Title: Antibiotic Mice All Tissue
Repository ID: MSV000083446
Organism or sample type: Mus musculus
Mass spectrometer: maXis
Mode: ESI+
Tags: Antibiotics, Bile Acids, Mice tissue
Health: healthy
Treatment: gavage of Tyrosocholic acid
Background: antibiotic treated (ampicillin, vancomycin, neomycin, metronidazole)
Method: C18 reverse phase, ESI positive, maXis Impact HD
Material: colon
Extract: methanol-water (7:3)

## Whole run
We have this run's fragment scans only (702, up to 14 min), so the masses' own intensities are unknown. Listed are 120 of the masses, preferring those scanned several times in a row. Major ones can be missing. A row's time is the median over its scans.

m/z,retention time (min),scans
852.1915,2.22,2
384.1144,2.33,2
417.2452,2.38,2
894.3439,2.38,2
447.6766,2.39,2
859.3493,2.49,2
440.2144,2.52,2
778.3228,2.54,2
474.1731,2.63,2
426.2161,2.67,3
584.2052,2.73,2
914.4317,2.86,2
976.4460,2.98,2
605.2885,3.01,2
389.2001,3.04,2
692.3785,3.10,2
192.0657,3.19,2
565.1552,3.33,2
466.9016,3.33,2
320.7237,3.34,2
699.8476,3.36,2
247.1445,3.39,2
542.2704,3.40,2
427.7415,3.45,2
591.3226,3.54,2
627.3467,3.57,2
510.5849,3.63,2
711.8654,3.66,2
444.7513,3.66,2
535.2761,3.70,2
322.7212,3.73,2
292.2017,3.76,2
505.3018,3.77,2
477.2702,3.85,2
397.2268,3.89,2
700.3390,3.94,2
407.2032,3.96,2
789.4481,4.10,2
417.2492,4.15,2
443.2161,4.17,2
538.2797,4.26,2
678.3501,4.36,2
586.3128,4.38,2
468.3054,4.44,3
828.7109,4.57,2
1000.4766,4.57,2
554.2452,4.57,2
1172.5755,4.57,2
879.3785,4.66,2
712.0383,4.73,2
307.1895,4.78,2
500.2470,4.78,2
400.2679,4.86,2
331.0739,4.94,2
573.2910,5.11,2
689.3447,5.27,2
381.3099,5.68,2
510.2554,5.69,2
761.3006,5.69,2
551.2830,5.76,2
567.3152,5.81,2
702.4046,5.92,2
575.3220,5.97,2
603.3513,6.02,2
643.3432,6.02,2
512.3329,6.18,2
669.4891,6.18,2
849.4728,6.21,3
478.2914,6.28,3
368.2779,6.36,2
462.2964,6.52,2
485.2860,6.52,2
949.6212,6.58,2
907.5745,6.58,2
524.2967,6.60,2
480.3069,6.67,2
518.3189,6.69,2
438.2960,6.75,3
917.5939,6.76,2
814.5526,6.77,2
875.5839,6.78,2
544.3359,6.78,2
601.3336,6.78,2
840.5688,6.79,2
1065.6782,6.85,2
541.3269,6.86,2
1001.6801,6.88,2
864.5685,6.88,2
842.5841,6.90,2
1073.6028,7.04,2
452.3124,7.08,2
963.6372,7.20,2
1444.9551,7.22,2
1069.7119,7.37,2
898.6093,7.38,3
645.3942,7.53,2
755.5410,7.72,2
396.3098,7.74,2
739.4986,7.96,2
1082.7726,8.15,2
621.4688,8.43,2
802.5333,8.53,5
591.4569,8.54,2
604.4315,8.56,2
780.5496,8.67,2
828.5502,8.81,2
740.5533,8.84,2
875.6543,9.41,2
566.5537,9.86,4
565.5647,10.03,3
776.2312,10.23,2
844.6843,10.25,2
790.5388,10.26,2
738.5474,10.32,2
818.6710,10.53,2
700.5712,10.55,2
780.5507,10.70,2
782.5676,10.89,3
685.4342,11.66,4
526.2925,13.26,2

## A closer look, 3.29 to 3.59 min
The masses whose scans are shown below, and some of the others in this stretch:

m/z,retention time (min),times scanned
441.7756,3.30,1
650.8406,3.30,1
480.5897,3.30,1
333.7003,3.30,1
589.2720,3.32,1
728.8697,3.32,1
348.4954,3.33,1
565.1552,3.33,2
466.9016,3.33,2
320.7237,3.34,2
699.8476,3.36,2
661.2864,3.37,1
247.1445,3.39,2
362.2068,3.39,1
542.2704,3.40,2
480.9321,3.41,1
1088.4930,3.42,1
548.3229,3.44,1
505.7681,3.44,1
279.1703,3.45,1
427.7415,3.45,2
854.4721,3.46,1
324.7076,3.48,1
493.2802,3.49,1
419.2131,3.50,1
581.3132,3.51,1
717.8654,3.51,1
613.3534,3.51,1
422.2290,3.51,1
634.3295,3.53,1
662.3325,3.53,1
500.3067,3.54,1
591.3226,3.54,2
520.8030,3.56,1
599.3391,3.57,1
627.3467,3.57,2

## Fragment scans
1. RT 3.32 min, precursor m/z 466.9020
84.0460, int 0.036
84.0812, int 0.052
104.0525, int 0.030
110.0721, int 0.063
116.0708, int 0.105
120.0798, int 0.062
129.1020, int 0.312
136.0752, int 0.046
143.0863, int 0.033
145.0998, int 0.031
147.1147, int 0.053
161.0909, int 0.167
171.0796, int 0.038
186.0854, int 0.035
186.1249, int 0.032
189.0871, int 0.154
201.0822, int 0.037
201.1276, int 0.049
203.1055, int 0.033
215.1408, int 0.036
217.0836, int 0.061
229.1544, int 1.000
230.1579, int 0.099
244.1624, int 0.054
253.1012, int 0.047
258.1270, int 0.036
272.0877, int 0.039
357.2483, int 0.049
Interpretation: Small ions: 161.0909 C6H13N2O3+, 116.0708 C5H10NO2+, 84.0812 C5H10N+. No formula scored well. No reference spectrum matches.

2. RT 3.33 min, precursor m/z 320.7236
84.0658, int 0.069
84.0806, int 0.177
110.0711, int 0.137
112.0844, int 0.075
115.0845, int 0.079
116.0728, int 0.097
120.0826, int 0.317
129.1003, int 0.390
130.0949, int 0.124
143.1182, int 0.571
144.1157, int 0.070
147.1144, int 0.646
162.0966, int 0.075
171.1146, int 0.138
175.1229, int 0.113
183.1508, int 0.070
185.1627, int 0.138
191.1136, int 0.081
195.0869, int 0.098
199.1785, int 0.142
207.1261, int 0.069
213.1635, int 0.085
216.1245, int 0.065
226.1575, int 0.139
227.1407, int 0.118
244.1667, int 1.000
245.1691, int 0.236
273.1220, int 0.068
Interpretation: Small ions: 84.0806 C5H10N+. No formula scored well. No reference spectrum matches.

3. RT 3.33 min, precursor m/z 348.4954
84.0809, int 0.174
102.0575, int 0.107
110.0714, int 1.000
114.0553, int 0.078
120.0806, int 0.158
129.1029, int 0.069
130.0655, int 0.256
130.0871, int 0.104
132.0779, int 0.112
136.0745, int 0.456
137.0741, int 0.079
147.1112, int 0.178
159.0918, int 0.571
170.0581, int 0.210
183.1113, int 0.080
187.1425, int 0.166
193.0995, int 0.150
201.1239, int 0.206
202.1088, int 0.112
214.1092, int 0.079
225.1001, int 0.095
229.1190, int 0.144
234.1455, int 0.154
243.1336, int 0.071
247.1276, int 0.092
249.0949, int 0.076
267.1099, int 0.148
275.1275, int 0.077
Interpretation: Small ions: 147.1112 C6H15N2O2+, 130.0871 C6H12NO2+, 130.0655 C9H8N+, 120.0806 C8H10N+, 114.0553 C5H8NO2+, 84.0809 C5H10N+. No formula scored well. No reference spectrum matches.

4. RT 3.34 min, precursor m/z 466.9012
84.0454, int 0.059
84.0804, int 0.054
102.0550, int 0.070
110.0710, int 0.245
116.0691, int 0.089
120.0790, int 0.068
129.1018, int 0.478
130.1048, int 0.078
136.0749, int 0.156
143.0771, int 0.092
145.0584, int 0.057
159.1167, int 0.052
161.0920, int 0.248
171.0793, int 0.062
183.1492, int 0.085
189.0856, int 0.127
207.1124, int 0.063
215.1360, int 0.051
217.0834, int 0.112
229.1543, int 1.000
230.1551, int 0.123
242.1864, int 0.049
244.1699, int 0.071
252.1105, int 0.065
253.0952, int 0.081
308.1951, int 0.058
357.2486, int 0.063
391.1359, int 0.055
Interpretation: Small ions: 159.1167 C12H15+, 116.0691 C5H10NO2+, 102.0550 C4H8NO2+, 84.0804 C5H10N+, 84.0454 C4H6NO+. No formula scored well. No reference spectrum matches.

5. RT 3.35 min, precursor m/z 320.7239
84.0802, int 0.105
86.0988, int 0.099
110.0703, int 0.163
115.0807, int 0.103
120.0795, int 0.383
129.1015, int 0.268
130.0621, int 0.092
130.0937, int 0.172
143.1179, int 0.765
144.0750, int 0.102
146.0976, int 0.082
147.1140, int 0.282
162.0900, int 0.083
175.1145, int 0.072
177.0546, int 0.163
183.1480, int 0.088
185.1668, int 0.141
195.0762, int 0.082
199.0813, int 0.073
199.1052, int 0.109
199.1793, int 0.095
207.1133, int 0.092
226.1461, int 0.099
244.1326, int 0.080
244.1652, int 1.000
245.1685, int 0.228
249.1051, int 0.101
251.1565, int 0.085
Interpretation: Small ions: 84.0802 C5H10N+. No formula scored well. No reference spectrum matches.

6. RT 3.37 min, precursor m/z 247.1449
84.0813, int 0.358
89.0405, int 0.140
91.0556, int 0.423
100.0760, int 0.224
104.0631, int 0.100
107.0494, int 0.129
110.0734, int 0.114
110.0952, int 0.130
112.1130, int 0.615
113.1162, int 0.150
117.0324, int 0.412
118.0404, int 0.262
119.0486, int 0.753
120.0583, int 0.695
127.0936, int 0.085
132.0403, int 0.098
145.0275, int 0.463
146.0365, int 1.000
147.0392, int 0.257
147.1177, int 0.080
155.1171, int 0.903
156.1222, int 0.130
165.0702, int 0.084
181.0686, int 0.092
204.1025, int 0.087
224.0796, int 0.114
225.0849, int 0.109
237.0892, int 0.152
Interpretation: Small ions: 112.1130 C7H14N+, 84.0813 C5H10N+. Ranked ion formulas (unconfirmed): C14H19N2O2+ 0.27. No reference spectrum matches.

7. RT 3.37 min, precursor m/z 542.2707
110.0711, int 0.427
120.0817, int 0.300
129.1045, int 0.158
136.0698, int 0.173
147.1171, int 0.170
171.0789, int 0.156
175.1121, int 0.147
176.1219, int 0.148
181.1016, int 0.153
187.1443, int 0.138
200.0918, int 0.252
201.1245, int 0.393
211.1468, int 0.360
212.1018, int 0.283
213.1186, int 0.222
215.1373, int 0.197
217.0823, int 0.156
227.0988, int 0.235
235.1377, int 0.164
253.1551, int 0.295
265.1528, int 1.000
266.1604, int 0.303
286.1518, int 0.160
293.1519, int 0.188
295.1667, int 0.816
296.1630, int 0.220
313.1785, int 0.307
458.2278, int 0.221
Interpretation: C25H40N3O10+; most likely C25H39N3O10 as [M+H]+. No structure assigned. A better scan would help confirm this. Confidence 0.88.
Annotated peaks: 110.0711: C5H8N3+ | 120.0817: C8H10N+ | 147.1171: C11H15+ | 175.1121: C12H15O+ | 181.1016: C14H13+ | 187.1443: C9H19N2O2+ | 200.0918: C9H14NO4+ | 201.1245: C9H17N2O3+ | 211.1468: C16H19+ | 212.1018: C9H14N3O3+ | 215.1373: C10H19N2O3+ | 217.0823: C8H13N2O5+ | 253.1551: C13H21N2O3+ | 265.1528: C14H21N2O3+ | 266.1604: C11H24NO6+ | 293.1519: C20H21O2+ | 296.1630: C19H22NO2+ | 313.1785: C20H25O3+ | 458.2278: C24H32N3O6+
Ranked candidates for C25H39N3O10 [M+H]+: CC(C)CC(NC(=O)C(NCC(=O)C(O)C(O)C(O)CO)C(C)O)C(=O)NC(Cc1ccccc1)C(=O)O (in silico) 15% | other 85%

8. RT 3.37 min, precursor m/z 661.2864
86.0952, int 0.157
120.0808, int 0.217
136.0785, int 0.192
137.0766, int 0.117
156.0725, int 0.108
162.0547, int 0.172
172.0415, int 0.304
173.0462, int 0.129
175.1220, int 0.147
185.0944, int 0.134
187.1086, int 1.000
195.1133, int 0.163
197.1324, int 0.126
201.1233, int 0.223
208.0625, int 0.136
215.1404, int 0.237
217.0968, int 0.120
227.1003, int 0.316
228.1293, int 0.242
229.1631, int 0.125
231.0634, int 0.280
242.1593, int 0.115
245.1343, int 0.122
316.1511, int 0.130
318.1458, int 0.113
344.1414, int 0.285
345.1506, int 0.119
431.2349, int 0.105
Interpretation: Small ions: 120.0808 C8H10N+, 86.0952 C5H12N+. No formula scored well. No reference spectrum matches.

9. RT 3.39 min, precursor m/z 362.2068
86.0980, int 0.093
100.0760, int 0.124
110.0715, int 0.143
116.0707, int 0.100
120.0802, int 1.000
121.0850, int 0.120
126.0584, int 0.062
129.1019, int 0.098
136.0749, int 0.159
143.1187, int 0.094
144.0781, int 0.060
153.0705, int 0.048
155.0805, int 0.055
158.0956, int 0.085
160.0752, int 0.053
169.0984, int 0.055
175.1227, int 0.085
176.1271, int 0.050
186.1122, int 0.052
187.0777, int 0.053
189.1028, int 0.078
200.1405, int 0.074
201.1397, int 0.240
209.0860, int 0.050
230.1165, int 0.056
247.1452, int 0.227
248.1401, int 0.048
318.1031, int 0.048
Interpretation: Best ion formula, uncertain: C19H28N3O4+. Confidence 0.52.
Annotated peaks: 100.0760: C5H10NO+ | 110.0715: C5H8N3+ | 116.0707: C5H10NO2+ | 120.0802: C8H10N+ | 129.1019: C6H13N2O+ | 136.0749: C8H10NO+ | 143.1187: C7H15N2O+ | 153.0705: C12H9+ | 155.0805: C7H11N2O2+ | 158.0956: C11H12N+ | 160.0752: C10H10NO+ | 169.0984: C8H13N2O2+ (loss of C11H15NO2) | 175.1227: C11H15N2+ (loss of C8H13NO4) | 176.1271: C8H18NO3+ (loss of C11H10N2O) | 186.1122: C9H16NO3+ (loss of C10H12N2O) | 189.1028: C11H13N2O+ (loss of C8H15NO3) | 201.1397: C13H17N2+ (loss of C6H11NO4) | 230.1165: C14H16NO2+ (loss of C5H12N2O2) | 247.1452: C14H19N2O2+ (loss of C5H9NO2) | 248.1401: C13H18N3O2+ (loss of C6H10O2)

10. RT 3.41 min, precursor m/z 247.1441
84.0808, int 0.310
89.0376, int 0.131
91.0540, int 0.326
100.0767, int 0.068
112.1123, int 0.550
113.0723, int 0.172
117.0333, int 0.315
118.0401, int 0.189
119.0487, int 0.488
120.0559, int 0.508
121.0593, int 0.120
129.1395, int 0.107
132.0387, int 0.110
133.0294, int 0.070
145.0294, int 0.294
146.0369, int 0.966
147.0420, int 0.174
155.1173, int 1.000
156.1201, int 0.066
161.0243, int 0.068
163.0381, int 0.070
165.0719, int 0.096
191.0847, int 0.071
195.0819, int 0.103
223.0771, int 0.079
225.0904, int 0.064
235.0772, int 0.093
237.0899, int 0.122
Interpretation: Ranked ion formulas (unconfirmed): C14H19N2O2+ 0.74. Assuming C14H19N2O2+: fragments: 155.1173 C8H15N2O+, 145.0294 C9H5O2+, 133.0294 C8H5O2+, 119.0487 C8H7O+, 117.0333 C8H5O+, 112.1123 C7H14N+, 100.0767 C5H10NO+, 91.0540 C7H7+, 89.0376 C7H5+, 84.0808 C5H10N+. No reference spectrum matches.

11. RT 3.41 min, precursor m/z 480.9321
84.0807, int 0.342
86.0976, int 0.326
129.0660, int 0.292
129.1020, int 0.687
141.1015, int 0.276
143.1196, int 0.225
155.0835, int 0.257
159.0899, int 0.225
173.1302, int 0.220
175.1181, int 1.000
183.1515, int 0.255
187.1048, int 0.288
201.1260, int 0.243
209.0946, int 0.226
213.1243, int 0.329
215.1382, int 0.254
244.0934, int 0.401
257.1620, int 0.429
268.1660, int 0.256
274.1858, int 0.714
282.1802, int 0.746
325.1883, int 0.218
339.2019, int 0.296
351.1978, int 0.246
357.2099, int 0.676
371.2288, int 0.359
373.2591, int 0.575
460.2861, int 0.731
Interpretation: Small ions: 86.0976 C5H12N+, 84.0807 C5H10N+. No formula scored well. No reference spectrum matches.

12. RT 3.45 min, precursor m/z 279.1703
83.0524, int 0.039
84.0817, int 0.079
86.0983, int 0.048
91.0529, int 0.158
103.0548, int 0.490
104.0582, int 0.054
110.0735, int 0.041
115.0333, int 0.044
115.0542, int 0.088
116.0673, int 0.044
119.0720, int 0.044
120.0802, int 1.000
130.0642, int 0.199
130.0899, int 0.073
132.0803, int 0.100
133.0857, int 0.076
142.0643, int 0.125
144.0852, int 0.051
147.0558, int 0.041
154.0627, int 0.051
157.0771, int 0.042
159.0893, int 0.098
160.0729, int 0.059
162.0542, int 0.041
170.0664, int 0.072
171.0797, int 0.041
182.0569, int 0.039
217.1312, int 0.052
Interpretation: C15H23N2O3+; most likely C15H22N2O3 as [M+H]+. No structure assigned. Confidence 0.82. Class: Carboxylic acids and derivatives.
Annotated peaks: 84.0817: C5H10N+ (loss of C10H13NO3) | 91.0529: C7H7+ (loss of C8H16N2O3) | 103.0548: C8H7+ (loss of C7H16N2O3) | 115.0542: C9H7+ (loss of C6H16N2O3) | 120.0802: C8H10N+ (loss of C7H13NO3) | 130.0642: C9H8N+ (loss of C6H15NO3) | 132.0803: C9H10N+ (loss of C6H13NO3) | 142.0643: C10H8N+ | 147.0558: C8H7N2O+ (loss of C7H16O2) | 162.0542: C9H8NO2+ (loss of C6H15NO) | 171.0797: C12H11O+ | 217.1312: C13H17N2O+ (loss of C2H6O2)
Ranked candidates for C15H22N2O3 [M+H]+: H-Phe-Leu-OH, CC(C)CC(NC(=O)C(N)Cc1ccccc1)C(=O)O 10% | H-Leu-Phe-OH, CC(C)CC(N)C(=O)NC(Cc1ccccc1)C(=O)O 9% | Phenylalanylisoleucine, CCC(C)C(NC(=O)C(N)Cc1ccccc1)C(=O)O 6% | other 75%

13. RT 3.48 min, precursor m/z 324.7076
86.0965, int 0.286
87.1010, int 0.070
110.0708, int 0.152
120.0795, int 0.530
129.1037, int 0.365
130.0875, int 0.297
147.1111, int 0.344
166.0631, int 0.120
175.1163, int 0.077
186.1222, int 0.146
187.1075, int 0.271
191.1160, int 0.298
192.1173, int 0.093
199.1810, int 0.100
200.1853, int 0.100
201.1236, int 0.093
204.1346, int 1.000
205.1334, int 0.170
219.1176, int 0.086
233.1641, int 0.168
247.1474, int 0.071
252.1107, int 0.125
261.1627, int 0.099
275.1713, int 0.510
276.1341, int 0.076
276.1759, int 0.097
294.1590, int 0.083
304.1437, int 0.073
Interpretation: Small ions: 86.0965 C5H12N+. No formula scored well. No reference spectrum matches.

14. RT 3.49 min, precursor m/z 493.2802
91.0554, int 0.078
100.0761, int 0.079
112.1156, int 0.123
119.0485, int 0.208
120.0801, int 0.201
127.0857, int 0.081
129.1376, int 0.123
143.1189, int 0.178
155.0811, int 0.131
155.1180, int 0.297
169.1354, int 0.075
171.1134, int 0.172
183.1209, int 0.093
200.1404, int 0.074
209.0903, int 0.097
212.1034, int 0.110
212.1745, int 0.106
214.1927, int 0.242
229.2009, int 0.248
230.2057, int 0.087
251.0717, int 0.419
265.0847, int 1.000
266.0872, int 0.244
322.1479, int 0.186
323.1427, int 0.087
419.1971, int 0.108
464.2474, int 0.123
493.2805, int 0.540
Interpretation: C28H37N4O4+; most likely C28H36N4O4 as [M+H]+. No structure assigned. Confidence 0.88.
Annotated peaks: 91.0554: C7H7+ | 100.0761: C5H10NO+ | 119.0485: C8H7O+ | 120.0801: C8H10N+ | 127.0857: C6H11N2O+ | 129.1376: C7H17N2+ | 143.1189: C7H15N2O+ | 155.0811: C7H11N2O2+ | 155.1180: C8H15N2O+ | 171.1134: C8H15N2O2+ | 209.0903: C10H13N2O3+ | 212.1034: C9H14N3O3+ | 212.1745: C11H22N3O+ | 229.2009: C11H25N4O+ | 265.0847: C17H13O3+ | 419.1971: C25H27N2O4+ (loss of C3H10N2) | 493.2805: precursor
Ranked candidates for C28H36N4O4 [M+H]+: O=C1C2c3cc(ccc3OC2c2ccc(O)cc2)C2CC(O)=NCCCN1CCCCNCCCN2 27% | O=C1CC2NCCCNCCCCN(CCCN1)C(=O)C=Cc1ccc(O)c(c1)Oc1ccc2cc1 15% | O=C1CC2NCCCNCCCCN(CCCN1)C(=O)C1c3c(cccc32)OC1c1ccc(O)cc1 14% | other 44%

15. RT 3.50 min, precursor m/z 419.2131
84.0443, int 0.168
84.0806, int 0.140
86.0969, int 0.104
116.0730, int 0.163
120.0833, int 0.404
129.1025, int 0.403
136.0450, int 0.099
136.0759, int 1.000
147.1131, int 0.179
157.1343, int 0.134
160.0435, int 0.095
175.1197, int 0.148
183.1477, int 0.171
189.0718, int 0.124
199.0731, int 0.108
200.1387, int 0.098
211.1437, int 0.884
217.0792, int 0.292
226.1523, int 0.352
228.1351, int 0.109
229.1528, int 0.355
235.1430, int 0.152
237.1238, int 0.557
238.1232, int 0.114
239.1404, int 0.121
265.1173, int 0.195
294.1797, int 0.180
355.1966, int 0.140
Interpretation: Losses from the precursor: CH2O2 + H2O to 355.1966. Small ions: 157.1343 C8H17N2O+, 86.0969 C5H12N+, 84.0806 C5H10N+, 84.0443 C4H6NO+. No formula scored well. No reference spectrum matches.

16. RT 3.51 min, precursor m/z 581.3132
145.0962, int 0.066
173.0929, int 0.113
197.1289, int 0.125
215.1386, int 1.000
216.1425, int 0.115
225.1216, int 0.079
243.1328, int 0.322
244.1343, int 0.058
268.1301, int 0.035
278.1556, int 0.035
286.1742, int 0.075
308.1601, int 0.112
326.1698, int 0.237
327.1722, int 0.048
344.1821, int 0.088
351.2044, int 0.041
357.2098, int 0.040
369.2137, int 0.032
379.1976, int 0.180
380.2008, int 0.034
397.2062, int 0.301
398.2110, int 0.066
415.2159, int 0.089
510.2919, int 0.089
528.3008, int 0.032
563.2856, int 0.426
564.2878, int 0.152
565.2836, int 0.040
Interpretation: Small ions: 145.0962 C6H13N2O2+. Ranked ion formulas (unconfirmed): C28H45N4O9+ 0.22. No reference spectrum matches.

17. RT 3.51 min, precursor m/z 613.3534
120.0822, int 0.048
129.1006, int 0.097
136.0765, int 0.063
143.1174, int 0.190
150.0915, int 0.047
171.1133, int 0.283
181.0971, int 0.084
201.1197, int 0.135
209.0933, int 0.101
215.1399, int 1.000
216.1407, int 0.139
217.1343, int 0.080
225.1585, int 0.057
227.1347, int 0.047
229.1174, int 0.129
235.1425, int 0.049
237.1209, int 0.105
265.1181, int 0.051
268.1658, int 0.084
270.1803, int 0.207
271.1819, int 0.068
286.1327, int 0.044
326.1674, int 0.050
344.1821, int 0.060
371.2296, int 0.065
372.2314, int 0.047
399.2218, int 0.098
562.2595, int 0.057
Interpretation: Best ion formula, uncertain: C28H49N6O9+. Confidence 0.65.
Annotated peaks: 136.0765: C8H10NO+ | 143.1174: C7H15N2O+ | 150.0915: C9H12NO+ | 171.1133: C8H15N2O2+ | 181.0971: C9H13N2O2+ | 209.0933: C10H13N2O3+ | 215.1399: C10H19N2O3+ | 217.1343: C13H17N2O+ | 225.1585: C12H21N2O2+ | 227.1347: C6H19N4O5+ | 235.1425: C13H19N2O2+ | 268.1658: C13H22N3O3+ | 270.1803: C13H24N3O3+

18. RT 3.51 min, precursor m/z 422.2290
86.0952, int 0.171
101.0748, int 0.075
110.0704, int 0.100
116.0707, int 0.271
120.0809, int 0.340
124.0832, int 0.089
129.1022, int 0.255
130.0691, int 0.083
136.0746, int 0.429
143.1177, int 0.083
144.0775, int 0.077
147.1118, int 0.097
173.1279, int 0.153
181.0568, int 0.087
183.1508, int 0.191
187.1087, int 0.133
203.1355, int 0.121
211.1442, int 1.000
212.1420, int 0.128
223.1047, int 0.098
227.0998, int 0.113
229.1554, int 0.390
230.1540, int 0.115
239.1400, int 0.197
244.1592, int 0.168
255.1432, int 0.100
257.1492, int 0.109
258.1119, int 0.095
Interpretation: Best ion formula, uncertain: C21H32N3O6+. Confidence 0.56.
Annotated peaks: 86.0952: C5H12N+ | 110.0704: C5H8N3+ | 116.0707: C5H10NO2+ | 120.0809: C8H10N+ | 129.1022: C6H13N2O+ | 136.0746: C8H10NO+ | 143.1177: C7H15N2O+ | 144.0775: C5H10N3O2+ | 147.1118: C6H15N2O2+ | 173.1279: C8H17N2O2+ | 187.1087: C8H15N2O3+ | 211.1442: C11H19N2O2+ | 212.1420: C15H18N+ | 229.1554: C11H21N2O3+ (loss of C10H11NO3) | 230.1540: C15H20NO+ (loss of C6H12N2O5) | 239.1400: C12H19N2O3+ (loss of C9H13NO3) | 257.1492: C12H21N2O4+ (loss of C9H11NO2) | 258.1119: C15H16NO3+ (loss of C6H16N2O3)

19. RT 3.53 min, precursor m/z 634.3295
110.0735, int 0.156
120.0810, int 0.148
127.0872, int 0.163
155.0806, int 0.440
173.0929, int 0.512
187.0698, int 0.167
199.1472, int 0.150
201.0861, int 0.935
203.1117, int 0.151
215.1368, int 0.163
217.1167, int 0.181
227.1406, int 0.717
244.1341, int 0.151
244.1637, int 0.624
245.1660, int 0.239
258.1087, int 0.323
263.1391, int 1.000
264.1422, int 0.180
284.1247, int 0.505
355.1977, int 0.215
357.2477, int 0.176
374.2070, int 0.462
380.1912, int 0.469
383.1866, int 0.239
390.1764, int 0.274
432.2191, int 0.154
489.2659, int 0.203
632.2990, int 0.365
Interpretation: Small ions: 120.0810 C8H10N+. No formula scored well. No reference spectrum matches.

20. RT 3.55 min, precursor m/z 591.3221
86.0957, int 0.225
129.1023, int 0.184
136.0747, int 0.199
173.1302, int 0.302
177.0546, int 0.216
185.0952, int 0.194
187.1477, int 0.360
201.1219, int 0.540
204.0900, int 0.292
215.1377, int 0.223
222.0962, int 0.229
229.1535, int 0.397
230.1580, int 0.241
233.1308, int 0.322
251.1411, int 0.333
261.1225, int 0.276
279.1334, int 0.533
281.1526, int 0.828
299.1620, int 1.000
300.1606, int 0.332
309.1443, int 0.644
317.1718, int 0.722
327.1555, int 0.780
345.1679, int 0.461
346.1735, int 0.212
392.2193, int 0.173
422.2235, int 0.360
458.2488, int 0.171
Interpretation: C26H47N4O11+; most likely C26H46N4O11 as [M+H]+. No structure assigned. Confidence 0.72.
Annotated peaks: 86.0957: C5H12N+ | 129.1023: C6H13N2O+ | 136.0747: C8H10NO+ | 177.0546: C10H9O3+ | 185.0952: C13H13O+ | 187.1477: C14H19+ | 201.1219: C9H17N2O3+ | 215.1377: C10H19N2O3+ | 222.0962: C8H16NO6+ | 229.1535: C11H21N2O3+ | 233.1308: C18H17+ | 261.1225: C14H17N2O3+ | 279.1334: C14H19N2O4+ | 281.1526: C19H21O2+ | 300.1606: C18H22NO3+ | 309.1443: C15H21N2O5+ | 327.1555: C15H23N2O6+ | 345.1679: C15H25N2O7+ | 458.2488: C21H36N3O8+ (loss of C5H11NO3)

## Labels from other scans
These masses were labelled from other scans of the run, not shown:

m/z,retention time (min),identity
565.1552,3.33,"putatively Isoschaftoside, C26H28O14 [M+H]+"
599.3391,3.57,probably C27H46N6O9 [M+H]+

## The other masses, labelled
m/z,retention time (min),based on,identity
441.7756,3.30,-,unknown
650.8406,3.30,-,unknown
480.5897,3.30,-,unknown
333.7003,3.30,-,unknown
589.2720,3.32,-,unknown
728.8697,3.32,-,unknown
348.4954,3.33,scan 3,unknown
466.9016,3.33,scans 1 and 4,unknown
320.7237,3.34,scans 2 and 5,unknown
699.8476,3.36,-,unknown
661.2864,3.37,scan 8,unknown
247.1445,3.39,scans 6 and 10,unknown
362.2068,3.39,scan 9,tentatively C19H28N3O4+
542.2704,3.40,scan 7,probably C25H39N3O10 [M+H]+
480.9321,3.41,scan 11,unknown
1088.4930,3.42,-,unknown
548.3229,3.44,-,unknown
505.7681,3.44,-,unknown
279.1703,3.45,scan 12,probably C15H22N2O3 [M+H]+
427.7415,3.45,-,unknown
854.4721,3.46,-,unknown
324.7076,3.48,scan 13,unknown
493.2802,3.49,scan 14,probably C28H36N4O4 [M+H]+
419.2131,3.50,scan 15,unknown
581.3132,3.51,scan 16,unknown
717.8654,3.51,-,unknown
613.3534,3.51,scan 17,tentatively C28H49N6O9+
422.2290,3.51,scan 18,tentatively C21H32N3O6+
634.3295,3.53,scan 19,unknown
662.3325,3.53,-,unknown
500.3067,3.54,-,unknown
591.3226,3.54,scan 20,probably C26H46N4O11 [M+H]+
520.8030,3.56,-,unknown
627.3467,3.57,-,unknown